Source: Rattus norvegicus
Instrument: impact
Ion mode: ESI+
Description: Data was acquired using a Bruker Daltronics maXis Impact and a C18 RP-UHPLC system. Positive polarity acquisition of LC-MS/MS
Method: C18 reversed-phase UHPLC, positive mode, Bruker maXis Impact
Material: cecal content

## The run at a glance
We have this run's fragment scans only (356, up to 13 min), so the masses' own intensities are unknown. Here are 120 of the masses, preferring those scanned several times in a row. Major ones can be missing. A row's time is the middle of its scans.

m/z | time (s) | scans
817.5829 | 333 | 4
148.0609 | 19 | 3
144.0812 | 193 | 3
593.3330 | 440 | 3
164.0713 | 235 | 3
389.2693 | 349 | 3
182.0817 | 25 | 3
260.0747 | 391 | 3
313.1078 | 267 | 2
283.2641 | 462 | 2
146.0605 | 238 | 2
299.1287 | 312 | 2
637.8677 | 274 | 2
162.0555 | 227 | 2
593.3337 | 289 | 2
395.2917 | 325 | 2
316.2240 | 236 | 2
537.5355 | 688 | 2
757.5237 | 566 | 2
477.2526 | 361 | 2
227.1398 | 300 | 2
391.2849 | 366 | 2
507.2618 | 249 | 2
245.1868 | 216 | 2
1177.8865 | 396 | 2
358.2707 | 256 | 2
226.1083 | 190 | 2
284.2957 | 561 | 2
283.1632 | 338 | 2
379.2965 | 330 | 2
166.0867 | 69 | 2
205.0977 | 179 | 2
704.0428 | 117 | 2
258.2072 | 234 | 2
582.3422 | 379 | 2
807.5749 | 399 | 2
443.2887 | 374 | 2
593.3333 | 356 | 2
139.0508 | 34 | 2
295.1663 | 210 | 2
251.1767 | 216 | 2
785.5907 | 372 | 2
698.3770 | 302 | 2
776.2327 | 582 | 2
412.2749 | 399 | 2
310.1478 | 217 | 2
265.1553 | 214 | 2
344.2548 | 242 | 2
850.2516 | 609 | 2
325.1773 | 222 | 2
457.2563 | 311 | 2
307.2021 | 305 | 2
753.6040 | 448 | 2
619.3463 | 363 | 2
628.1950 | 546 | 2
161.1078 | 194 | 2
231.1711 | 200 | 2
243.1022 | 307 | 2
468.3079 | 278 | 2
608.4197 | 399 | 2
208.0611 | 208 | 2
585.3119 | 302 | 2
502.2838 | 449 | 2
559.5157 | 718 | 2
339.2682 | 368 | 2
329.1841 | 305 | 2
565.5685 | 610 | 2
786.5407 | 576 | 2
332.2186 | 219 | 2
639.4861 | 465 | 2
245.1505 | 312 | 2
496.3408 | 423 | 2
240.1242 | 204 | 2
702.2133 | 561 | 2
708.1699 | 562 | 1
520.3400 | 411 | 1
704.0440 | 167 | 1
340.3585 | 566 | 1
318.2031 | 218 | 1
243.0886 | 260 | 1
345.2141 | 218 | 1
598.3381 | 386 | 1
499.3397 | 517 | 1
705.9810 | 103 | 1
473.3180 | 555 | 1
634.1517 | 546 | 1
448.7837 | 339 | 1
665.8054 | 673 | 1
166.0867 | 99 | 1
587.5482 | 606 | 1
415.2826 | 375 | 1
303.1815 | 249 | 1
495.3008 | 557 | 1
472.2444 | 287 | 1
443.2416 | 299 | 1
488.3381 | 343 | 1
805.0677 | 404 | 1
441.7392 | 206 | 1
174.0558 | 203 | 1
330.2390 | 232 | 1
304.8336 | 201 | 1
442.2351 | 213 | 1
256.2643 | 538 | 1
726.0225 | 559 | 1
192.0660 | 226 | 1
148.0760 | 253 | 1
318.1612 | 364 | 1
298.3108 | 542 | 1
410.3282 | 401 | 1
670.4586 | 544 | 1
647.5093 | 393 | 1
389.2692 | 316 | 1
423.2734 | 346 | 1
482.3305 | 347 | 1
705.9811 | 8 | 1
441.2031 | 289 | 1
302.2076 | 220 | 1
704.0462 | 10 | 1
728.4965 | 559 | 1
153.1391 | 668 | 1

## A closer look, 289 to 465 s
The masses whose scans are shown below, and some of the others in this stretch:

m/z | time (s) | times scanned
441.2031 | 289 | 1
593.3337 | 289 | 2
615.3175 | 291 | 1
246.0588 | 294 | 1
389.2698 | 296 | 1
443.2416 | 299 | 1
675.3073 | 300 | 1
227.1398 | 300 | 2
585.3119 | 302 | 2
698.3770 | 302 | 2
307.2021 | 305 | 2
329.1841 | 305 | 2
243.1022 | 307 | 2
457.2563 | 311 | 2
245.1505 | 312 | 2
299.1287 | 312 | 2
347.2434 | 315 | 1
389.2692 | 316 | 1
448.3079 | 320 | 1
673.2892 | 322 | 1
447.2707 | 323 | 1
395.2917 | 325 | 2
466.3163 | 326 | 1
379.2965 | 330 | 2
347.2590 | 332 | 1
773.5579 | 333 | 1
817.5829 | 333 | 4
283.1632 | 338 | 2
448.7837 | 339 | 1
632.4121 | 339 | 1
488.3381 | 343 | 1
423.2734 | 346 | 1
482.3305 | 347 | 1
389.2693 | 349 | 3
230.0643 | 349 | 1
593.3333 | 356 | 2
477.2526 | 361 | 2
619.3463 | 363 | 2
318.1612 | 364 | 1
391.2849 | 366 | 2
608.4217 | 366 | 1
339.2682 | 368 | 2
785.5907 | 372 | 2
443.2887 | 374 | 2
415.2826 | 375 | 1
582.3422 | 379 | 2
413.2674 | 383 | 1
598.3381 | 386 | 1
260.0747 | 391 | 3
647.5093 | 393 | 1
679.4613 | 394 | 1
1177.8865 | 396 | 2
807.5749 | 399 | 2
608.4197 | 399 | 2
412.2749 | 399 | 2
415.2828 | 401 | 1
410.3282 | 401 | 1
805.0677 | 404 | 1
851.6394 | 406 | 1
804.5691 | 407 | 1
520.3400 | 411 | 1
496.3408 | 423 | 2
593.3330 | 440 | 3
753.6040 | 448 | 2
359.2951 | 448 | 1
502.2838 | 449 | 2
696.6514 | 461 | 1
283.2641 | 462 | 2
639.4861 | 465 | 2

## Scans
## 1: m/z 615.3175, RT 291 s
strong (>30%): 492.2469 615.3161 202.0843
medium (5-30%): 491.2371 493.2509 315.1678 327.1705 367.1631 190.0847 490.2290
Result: [M+Na]+ of C33H44N4O6; best candidate, uncertain: Urobilinogen, CCC1=C(C)C(Cc2[nH]c(Cc3[nH]c(CC4NC(=O)C(C)=C4CC)c(C)c3CCC(=O)O)c(CCC(=O)O)c2C)NC1=O. Class: Tetrapyrroles and derivatives.
Structure candidates for C33H44N4O6 [M+Na]+, most likely first:
- 0.51 Urobilinogen, CCC1=C(C)C(Cc2[nH]c(Cc3[nH]c(CC4NC(=O)C(C)=C4CC)c(C)c3CCC(=O)O)c(CCC(=O)O)c2C)NC1=O
- 0.07 CCC1=C(C)C(Cc2[nH]c(Cc3[nH]c(CC4NC(=O)C(CC)=C4C)c(C)c3CCC(=O)O)c(CCC(=O)O)c2C)NC1=O
- 0.42 none of these
Assigned peaks:
- 190.0847 C9H13NNaO2+
- 202.0843 C10H13NNaO2+
- 490.2290 C26H33N3NaO5+
- 491.2371 C26H34N3NaO5+•
- 492.2469 C26H35N3NaO5+
- 615.3161 C33H44N4NaO6+ precursor

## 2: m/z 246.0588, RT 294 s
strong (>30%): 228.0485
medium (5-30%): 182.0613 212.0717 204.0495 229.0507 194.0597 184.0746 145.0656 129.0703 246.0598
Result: Candidate ion formulas, none certain: C13H12NO2S+ 0.46. Losses from the precursor: H2O to 228.0485, H2S to 212.0717. Fragments with one fitting formula: 129.0703 C10H9+.

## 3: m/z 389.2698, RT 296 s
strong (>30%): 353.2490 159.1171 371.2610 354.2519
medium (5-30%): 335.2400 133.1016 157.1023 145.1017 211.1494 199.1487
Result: Likely formula C24H40O6 ([M+H-2H2O]+, ion C24H37O4+). Class: Steroids and steroid derivatives.
Structure candidates, most likely first:
- 0.11 3beta,7alpha,12alpha-Trihydroxychol-5-en-24-oic Acid, CC(CCC(=O)O)C1CCC2C3C(O)C=C4CC(O)CCC4(C)C3CC(O)C12C as [M+H-H2O]+
- 0.05 CC(CCC(=O)O)C1CCC2C3C(O)C(O)C4CC(O)CCC4(C)C3CC(O)C12C as [M+H-2H2O]+
- 0.04 CC(CCC(=O)O)C1CCC2C3C(=O)C(O)C4CC(O)CCC4(C)C3CCC12C as [M+H-H2O]+
- 0.80 none of these
Assigned peaks:
- 133.1016 C10H13+
- 145.1017 C11H13+
- 157.1023 C12H13+
- 159.1171 C12H15+
- 199.1487 C15H19+
- 211.1494 C16H19+
- 353.2490 C24H33O2+

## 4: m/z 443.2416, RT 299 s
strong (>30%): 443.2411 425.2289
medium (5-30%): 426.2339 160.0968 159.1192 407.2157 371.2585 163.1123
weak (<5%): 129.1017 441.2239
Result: Tentative composition C24H36NaO6+.
Assigned peaks:
- 163.1123 C11H15O+
- 425.2289 C24H34NaO5+
- 443.2411 C24H36NaO6+ precursor

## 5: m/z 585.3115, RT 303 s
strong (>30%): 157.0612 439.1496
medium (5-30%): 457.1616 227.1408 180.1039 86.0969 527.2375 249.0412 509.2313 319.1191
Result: Fragments with one fitting formula: 86.0969 C5H12N+.

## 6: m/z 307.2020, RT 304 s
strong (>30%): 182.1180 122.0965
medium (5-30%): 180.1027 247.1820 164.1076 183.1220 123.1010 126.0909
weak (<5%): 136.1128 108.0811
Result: Tentative composition C17H27N2O3+.
Assigned peaks:
- 108.0811 C7H10N+
- 122.0965 C8H12N+
- 126.0909 C7H12NO+
- 136.1128 C9H14N+
- 164.1076 C10H14NO+
- 180.1027 C10H14NO2+
- 182.1180 C10H16NO2+
- 247.1820 C15H23N2O+

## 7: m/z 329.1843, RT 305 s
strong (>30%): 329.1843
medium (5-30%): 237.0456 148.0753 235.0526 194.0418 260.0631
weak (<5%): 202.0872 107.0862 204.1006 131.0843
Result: Fragments with one fitting formula: 107.0862 C8H11+.

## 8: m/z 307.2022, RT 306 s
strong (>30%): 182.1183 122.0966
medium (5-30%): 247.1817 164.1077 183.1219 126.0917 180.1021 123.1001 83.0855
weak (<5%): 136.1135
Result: Tentative composition C17H27N2O3+.
Assigned peaks:
- 83.0855 C6H11+
- 122.0966 C8H12N+
- 126.0917 C7H12NO+
- 164.1077 C10H14NO+
- 180.1021 C10H14NO2+
- 182.1183 C10H16NO2+
- 247.1817 C15H23N2O+

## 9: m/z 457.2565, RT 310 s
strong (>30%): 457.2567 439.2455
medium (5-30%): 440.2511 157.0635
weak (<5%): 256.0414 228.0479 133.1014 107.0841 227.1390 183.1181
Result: Likely formula C25H38O6 ([M+Na]+, ion C25H38NaO6+). Class: Prenol lipids.
Assigned peaks:
- 133.1014 C10H13+
- 157.0635 C9H10NaO+
- 439.2455 C25H36NaO5+
- 457.2567 C25H38NaO6+ precursor

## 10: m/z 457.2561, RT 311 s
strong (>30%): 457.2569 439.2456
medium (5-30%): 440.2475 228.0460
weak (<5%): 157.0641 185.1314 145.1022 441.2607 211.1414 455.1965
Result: Likely formula C25H38O6 ([M+Na]+, ion C25H38NaO6+). This scan alone may not settle the call.
Assigned peaks:
- 145.1022 C11H13+
- 157.0641 C11H9O+
- 439.2456 C25H36NaO5+
- 457.2569 C25H38NaO6+ precursor

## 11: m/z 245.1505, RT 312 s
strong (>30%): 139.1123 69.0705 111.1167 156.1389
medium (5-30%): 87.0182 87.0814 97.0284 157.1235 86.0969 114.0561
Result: Likely formula C11H20N2O4 ([M+H]+, ion C11H21N2O4+). Class: Carboxylic acids and derivatives.
Structure candidates for C11H20N2O4 [M+H]+, most likely first:
- 0.46 2-(carbamoylcarbamoyl)-2-ethyl-3-methylhexanoic acid, CCCC(C)C(CC)(C(=O)O)C(=O)NC(N)=O
- 0.03 CCC(CC)C(CC)(C(=O)O)C(=O)NC(N)=O (in silico)
- 0.51 none of these
Assigned peaks:
- 69.0705 C5H9+
- 86.0969 C5H12N+
- 87.0182 C2H3N2O2+
- 87.0814 C5H11O+
- 97.0284 C5H5O2+
- 111.1167 C8H15+
- 114.0561 C5H8NO2+
- 139.1123 C9H15O+
- 156.1389 C9H18NO+

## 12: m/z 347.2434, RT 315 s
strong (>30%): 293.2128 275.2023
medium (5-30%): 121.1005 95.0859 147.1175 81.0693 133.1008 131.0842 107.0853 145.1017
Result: Likely formula C18H34O6 ([M+H]+, ion C18H35O6+). Class: Fatty Acyls.
Assigned peaks:
- 81.0693 C6H9+
- 95.0859 C7H11+
- 107.0853 C8H11+
- 121.1005 C9H13+
- 133.1008 C10H13+
- 145.1017 C11H13+
- 147.1175 C11H15+
- 275.2023 C18H27O2+
- 293.2128 C18H29O3+

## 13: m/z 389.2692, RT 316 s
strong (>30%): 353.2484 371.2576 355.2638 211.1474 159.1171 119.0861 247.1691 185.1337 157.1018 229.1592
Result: Likely formula C24H40O6 ([M+H-2H2O]+, ion C24H37O4+). Class: Steroids and steroid derivatives.
Structure candidates, most likely first:
- 0.11 3beta,7alpha,12alpha-Trihydroxychol-5-en-24-oic Acid, CC(CCC(=O)O)C1CCC2C3C(O)C=C4CC(O)CCC4(C)C3CC(O)C12C as [M+H-H2O]+
- 0.05 CC(CCC(=O)O)C1CCC2C3C(O)C(O)C4CC(O)CCC4(C)C3CC(O)C12C as [M+H-2H2O]+
- 0.04 CC(CCC(=O)O)C1CCC2C3C(=O)C(O)C4CC(O)CCC4(C)C3CCC12C as [M+H-H2O]+
- 0.80 none of these
Assigned peaks:
- 119.0861 C9H11+
- 157.1018 C12H13+
- 159.1171 C12H15+
- 185.1337 C14H17+
- 211.1474 C16H19+
- 229.1592 C16H21O+
- 247.1691 C16H23O2+
- 353.2484 C24H33O2+
- 371.2576 C24H35O3+

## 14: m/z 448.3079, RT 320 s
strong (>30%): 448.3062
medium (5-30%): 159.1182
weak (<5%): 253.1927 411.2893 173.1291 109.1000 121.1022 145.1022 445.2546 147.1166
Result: The ion is C26H42NO5+.

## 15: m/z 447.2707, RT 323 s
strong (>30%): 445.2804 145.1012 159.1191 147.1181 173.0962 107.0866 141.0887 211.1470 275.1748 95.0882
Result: Fragments with one fitting formula: 145.1012 C11H13+.

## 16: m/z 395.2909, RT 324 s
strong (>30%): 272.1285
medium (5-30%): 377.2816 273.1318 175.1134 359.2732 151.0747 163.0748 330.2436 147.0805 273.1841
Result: No confident match or formula.

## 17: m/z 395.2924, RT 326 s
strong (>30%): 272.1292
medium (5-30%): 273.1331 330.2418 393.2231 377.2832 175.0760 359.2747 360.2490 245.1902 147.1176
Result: Fragments with one fitting formula: 147.1176 C11H15+.

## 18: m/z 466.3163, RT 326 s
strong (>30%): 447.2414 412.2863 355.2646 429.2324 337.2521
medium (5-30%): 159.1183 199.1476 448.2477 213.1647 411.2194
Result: The ion is C26H44NO6+.

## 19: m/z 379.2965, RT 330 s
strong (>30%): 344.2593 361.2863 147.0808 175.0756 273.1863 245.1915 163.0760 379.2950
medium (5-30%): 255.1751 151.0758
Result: Likely formula C22H38N2O3 ([M+H]+, ion C22H39N2O3+).
Assigned peaks:
- 147.0808 C10H11O+
- 151.0758 C9H11O2+
- 163.0760 C10H11O2+
- 175.0756 C11H11O2+
- 245.1915 C17H25O+
- 344.2593 C22H34NO2+
- 361.2863 C22H37N2O2+
- 379.2950 C22H39N2O3+ precursor

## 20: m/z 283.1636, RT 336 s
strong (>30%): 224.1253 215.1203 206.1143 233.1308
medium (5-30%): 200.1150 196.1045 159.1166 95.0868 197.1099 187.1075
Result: Unknown.

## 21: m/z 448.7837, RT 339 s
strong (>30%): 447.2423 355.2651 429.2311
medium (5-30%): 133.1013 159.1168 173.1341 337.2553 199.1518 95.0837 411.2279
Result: Fragments with one fitting formula: 159.1168 C12H15+, 133.1013 C10H13+.

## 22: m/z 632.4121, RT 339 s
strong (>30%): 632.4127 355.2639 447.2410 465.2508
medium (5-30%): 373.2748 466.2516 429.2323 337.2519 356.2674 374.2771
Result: No annotation.

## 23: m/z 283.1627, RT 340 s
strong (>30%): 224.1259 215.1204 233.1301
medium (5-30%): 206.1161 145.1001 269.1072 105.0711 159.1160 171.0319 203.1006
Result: Not annotated.

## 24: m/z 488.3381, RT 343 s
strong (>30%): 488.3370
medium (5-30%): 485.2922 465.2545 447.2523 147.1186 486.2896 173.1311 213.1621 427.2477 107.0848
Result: Fragments with one fitting formula: 107.0848 C8H11+.

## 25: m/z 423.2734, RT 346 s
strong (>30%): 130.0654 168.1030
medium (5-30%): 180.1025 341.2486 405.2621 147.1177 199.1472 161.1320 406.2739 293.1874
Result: Tentative composition C24H39O6+. This scan alone may not settle the call. Some main peaks are unassigned, so the spectrum may be mixed.

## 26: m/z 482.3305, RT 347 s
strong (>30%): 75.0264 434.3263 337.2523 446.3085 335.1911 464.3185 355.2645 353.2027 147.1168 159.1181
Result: Likely formula C27H47NO4S ([M+H]+, ion C27H48NO4S+). Class: Steroids and steroid derivatives.
Structure candidates for C27H47NO4S [M+H]+, most likely first:
- 0.47 CSCCNC(=O)CCC(C)C1CCC2C3C(O)C(O)C4CC(O)CCC4(C)C3CCC12C
- 0.06 CSCCNC(=O)CCC(C)C1CCC2C3C(O)CC4CC(O)CCC4(C)C3CC(O)C12C
- 0.47 none of these
Assigned peaks:
- 75.0264 C3H7S+
- 147.1168 C11H15+
- 335.1911 C19H29NO2S+•
- 337.2523 C24H33O+
- 353.2027 C19H31NO3S+•
- 355.2645 C24H35O2+
- 434.3263 C26H44NO4+
- 446.3085 C27H44NO2S+
- 464.3185 C27H46NO3S+

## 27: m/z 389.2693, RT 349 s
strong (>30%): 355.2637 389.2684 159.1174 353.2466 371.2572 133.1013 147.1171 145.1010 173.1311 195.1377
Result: The ion is C24H37O4+. Class: Steroids and steroid derivatives.
Assigned peaks:
- 133.1013 C10H13+
- 145.1010 C11H13+
- 147.1171 C11H15+
- 159.1174 C12H15+
- 195.1377 C12H19O2+
- 353.2466 C24H33O2+
- 371.2572 C24H35O3+
- 389.2684 C24H37O4+ precursor

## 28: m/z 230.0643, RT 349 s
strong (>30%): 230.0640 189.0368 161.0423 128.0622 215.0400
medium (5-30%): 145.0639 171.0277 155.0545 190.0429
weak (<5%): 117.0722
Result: The ion is C13H12NOS+.
Assigned peaks:
- 128.0622 C10H8+•
- 161.0423 C10H9S+
- 189.0368 C11H9OS+
- 215.0400 C12H9NOS+•
- 230.0640 C13H12NOS+ precursor

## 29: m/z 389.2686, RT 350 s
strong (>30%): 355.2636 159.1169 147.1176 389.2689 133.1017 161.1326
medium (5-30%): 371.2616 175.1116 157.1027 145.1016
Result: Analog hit: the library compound | CC(CCC(=O)O)C1CCC2C3C(O)CC4CC(=O)CCC4(C)C3CCC12C | [M+H-H2O]+ | delta +15.9949 | +O. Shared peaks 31, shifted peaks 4. That gives C24H37O4+. Most simply an extra oxygen (hydroxylated or oxidized form), position undetermined. The link is tentative.
Assigned peaks:
- 133.1017 C10H13+
- 145.1016 C11H13+
- 147.1176 C11H15+
- 159.1169 C12H15+
- 161.1326 C12H17+
- 175.1116 C12H15O+
- 389.2689 C24H37O4+ precursor

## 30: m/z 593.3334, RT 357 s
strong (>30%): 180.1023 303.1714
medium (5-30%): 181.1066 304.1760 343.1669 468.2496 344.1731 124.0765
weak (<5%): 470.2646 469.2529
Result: [M+H]+ of C33H44N4O6; best candidate, uncertain: Urobilinogen, CCC1=C(C)C(Cc2[nH]c(Cc3[nH]c(CC4NC(=O)C(C)=C4CC)c(C)c3CCC(=O)O)c(CCC(=O)O)c2C)NC1=O. Class: Tetrapyrroles and derivatives.
Structure candidates for C33H44N4O6 [M+H]+, most likely first:
- 0.65 Urobilinogen, CCC1=C(C)C(Cc2[nH]c(Cc3[nH]c(CC4NC(=O)C(C)=C4CC)c(C)c3CCC(=O)O)c(CCC(=O)O)c2C)NC1=O
- 0.06 CCC1=C(C)C(Cc2[nH]c(Cc3[nH]c(CC4NC(=O)C(CC)=C4C)c(C)c3CCC(=O)O)c(CCC(=O)O)c2C)NC1=O
- 0.29 none of these
Assigned peaks:
- 124.0765 C7H10NO+
- 180.1023 C10H14NO2+
- 303.1714 C17H23N2O3+
- 343.1669 C19H23N2O4+
- 468.2496 C26H34N3O5+
- 470.2646 C26H36N3O5+

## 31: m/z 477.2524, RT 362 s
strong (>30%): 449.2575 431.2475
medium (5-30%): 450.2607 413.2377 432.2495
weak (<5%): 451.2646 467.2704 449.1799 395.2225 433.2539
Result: Candidate ion formulas, none certain: C25H38N2O5P+ 0.41. Losses from the precursor: CO to 449.2575, CH2O2 to 431.2475.

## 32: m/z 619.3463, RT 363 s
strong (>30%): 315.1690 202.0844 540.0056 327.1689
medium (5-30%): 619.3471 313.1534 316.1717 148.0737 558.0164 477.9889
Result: [M+Na]+ of C33H48N4O6, probably Stercobilinogen, CCC1C(=O)NC(Cc2[nH]c(Cc3[nH]c(CC4NC(=O)C(C)C4CC)c(C)c3CCC(=O)O)c(CCC(=O)O)c2C)C1C.
Structure candidates for C33H48N4O6 [M+Na]+, most likely first:
- 0.71 Stercobilinogen, CCC1C(=O)NC(Cc2[nH]c(Cc3[nH]c(CC4NC(=O)C(C)C4CC)c(C)c3CCC(=O)O)c(CCC(=O)O)c2C)C1C
- 0.29 none of these
Assigned peaks:
- 148.0737 C7H11NNaO+
- 202.0844 C10H13NNaO2+
- 619.3471 C33H48N4NaO6+ precursor

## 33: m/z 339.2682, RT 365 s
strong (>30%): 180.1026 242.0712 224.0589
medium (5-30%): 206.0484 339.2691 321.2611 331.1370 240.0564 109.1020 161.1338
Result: Tentative composition C24H35O+. May be an in-source fragment. Some main peaks are unassigned, so the spectrum may be mixed.

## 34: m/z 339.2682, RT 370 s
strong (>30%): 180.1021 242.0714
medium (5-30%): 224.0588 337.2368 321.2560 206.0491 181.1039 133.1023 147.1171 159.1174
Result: Losses from the precursor: H2O to 321.2560. Fragments with one fitting formula: 159.1174 C12H15+, 147.1171 C11H15+.

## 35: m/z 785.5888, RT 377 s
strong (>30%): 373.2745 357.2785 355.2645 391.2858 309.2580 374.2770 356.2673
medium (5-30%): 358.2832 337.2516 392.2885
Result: Tentative composition C48H81O8+.
Assigned peaks:
- 309.2580 C23H33+
- 337.2516 C24H33O+
- 355.2645 C24H35O2+
- 357.2785 C24H37O2+
- 373.2745 C24H37O3+
- 391.2858 C24H39O4+

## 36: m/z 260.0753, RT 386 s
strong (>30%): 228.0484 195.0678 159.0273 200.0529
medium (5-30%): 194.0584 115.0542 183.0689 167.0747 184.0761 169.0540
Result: Likely formula C14H13NO2S ([M+H]+, ion C14H14NO2S+).
Structure candidates for C14H13NO2S [M+H]+, most likely first:
- 0.12 COC(=O)C1=CSC(C)c2c1[nH]c1ccccc21
- 0.88 none of these
Assigned peaks:
- 115.0542 C9H7+
- 159.0273 C10H7S+
- 183.0689 C12H9NO+•
- 184.0761 C12H10NO+
- 195.0678 C13H9NO+•
- 200.0529 C12H10NS+
- 228.0484 C13H10NOS+

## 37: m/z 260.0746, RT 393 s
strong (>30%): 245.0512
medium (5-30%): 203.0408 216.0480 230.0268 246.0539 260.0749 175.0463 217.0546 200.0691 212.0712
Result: Likely formula C14H13NO2S ([M+H]+, ion C14H14NO2S+).
Assigned peaks:
- 203.0408 C11H9NOS+•
- 212.0712 C13H10NO2+
- 216.0480 C12H10NOS+
- 230.0268 C12H8NO2S+
- 245.0512 C13H11NO2S+•
- 260.0749 C14H14NO2S+ precursor

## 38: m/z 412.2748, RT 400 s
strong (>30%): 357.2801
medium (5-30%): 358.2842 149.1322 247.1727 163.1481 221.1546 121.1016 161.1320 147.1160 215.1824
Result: Fragments with one fitting formula: 163.1481 C12H19+, 161.1320 C12H17+, 149.1322 C11H17+, 121.1016 C9H13+.

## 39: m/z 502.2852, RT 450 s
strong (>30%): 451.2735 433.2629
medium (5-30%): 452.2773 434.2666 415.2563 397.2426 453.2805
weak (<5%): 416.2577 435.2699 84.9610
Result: Candidate ion formulas, none certain: C25H44NO7S+ 0.16.

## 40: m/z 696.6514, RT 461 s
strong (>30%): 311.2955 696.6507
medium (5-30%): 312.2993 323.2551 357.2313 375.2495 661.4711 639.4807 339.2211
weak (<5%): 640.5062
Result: Tentative composition C43H86NO5+.
Structure candidates for C43H86NO5 [M]+, most likely first:
- 0.46 2-hydroxyethyl-methyl-bis(2-octadecanoyloxyethyl)azanium, CCCCCCCCCCCCCCCCCC(=O)OCC[N+](C)(CCO)CCOC(=O)CCCCCCCCCCCCCCCCC
- 0.54 none of these
Assigned peaks:
- 311.2955 C20H39O2+
- 696.6507 C43H86NO5+ precursor

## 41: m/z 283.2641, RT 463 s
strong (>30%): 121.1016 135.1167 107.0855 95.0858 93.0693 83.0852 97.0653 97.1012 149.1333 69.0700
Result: The ion is C18H35O2+. Class: Fatty Acyls.
Assigned peaks:
- 69.0700 C5H9+
- 83.0852 C6H11+
- 93.0693 C7H9+
- 95.0858 C7H11+
- 97.0653 C6H9O+
- 97.1012 C7H13+
- 107.0855 C8H11+
- 121.1016 C9H13+
- 135.1167 C10H15+
- 149.1333 C11H17+

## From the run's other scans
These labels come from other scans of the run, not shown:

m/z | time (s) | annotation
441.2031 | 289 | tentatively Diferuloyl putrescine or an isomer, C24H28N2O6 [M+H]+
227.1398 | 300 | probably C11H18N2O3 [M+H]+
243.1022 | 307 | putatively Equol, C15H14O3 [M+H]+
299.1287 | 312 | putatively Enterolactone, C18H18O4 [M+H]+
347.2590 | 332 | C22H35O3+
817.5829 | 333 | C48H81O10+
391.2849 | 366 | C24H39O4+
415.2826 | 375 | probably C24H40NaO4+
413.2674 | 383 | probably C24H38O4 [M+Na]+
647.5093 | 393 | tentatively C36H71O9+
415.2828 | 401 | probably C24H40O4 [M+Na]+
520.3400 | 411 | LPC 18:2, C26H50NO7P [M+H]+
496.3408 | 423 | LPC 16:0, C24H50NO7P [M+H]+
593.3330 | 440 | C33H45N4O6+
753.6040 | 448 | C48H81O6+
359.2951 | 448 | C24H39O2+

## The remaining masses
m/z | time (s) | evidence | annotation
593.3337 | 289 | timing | probably [M+H]+ of the molecule that gives 615.3175 (tentatively Urobilinogen)
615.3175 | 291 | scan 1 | tentatively Urobilinogen, C33H44N4O6 [M+Na]+
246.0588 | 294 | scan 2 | unknown
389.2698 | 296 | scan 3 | probably C24H40O6 [M+H-2H2O]+
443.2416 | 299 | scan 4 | tentatively C24H36NaO6+
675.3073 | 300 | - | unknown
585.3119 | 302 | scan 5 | unknown
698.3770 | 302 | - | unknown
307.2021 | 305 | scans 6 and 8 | tentatively C17H27N2O3+
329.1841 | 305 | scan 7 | unknown
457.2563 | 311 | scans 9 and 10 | probably C25H38O6 [M+Na]+
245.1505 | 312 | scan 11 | probably C11H20N2O4 [M+H]+
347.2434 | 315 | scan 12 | probably C18H34O6 [M+H]+
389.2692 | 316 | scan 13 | probably C24H40O6 [M+H-2H2O]+
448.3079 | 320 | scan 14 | probably C26H42NO5+
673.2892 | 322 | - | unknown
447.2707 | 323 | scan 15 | unknown
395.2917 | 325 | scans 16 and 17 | unknown
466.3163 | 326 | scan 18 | probably C26H44NO6+
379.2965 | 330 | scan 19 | probably C22H38N2O3 [M+H]+
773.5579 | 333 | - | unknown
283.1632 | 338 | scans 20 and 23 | unknown
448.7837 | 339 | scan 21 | unknown
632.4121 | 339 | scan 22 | unknown
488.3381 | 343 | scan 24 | unknown
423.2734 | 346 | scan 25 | tentatively C24H39O6+ (the spectrum may be mixed)
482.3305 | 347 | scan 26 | probably C27H47NO4S [M+H]+
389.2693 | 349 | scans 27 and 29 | C24H37O4+
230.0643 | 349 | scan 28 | C13H12NOS+
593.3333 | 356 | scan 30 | tentatively Urobilinogen, C33H44N4O6 [M+H]+
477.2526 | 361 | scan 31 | unknown
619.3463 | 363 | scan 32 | likely Stercobilinogen, C33H48N4O6 [M+Na]+
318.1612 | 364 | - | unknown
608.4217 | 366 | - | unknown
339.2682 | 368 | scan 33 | tentatively C24H35O+ (the spectrum may be mixed)
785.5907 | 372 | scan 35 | tentatively C48H81O8+
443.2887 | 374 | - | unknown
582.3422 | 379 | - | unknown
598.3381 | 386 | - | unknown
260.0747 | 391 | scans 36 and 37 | probably C14H13NO2S [M+H]+
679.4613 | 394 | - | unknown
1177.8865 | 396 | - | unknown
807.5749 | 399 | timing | probably [2M+Na]+ of the molecule that gives 415.2828 (C24H40O4)
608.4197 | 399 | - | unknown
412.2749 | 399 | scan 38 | unknown
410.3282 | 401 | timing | probably [M+NH4]+ of the molecule that gives 415.2828 (C24H40O4)
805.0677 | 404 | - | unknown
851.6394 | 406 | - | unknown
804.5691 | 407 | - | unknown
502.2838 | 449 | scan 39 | unknown
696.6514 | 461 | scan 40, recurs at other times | tentatively C43H86NO5+ (perhaps background, or a peak's tail)
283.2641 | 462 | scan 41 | C18H35O2+
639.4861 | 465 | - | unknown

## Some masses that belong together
- At 291 s, 2 masses probably come from one molecule, tentatively Urobilinogen (C33H44N4O6): 615.3175 [M+Na]+ and 593.3337 [M+H]+.
- At 401 s, 3 masses probably come from one molecule, C24H40O4: 415.2828 [M+Na]+, 410.3282 [M+NH4]+ and 807.5749 [2M+Na]+.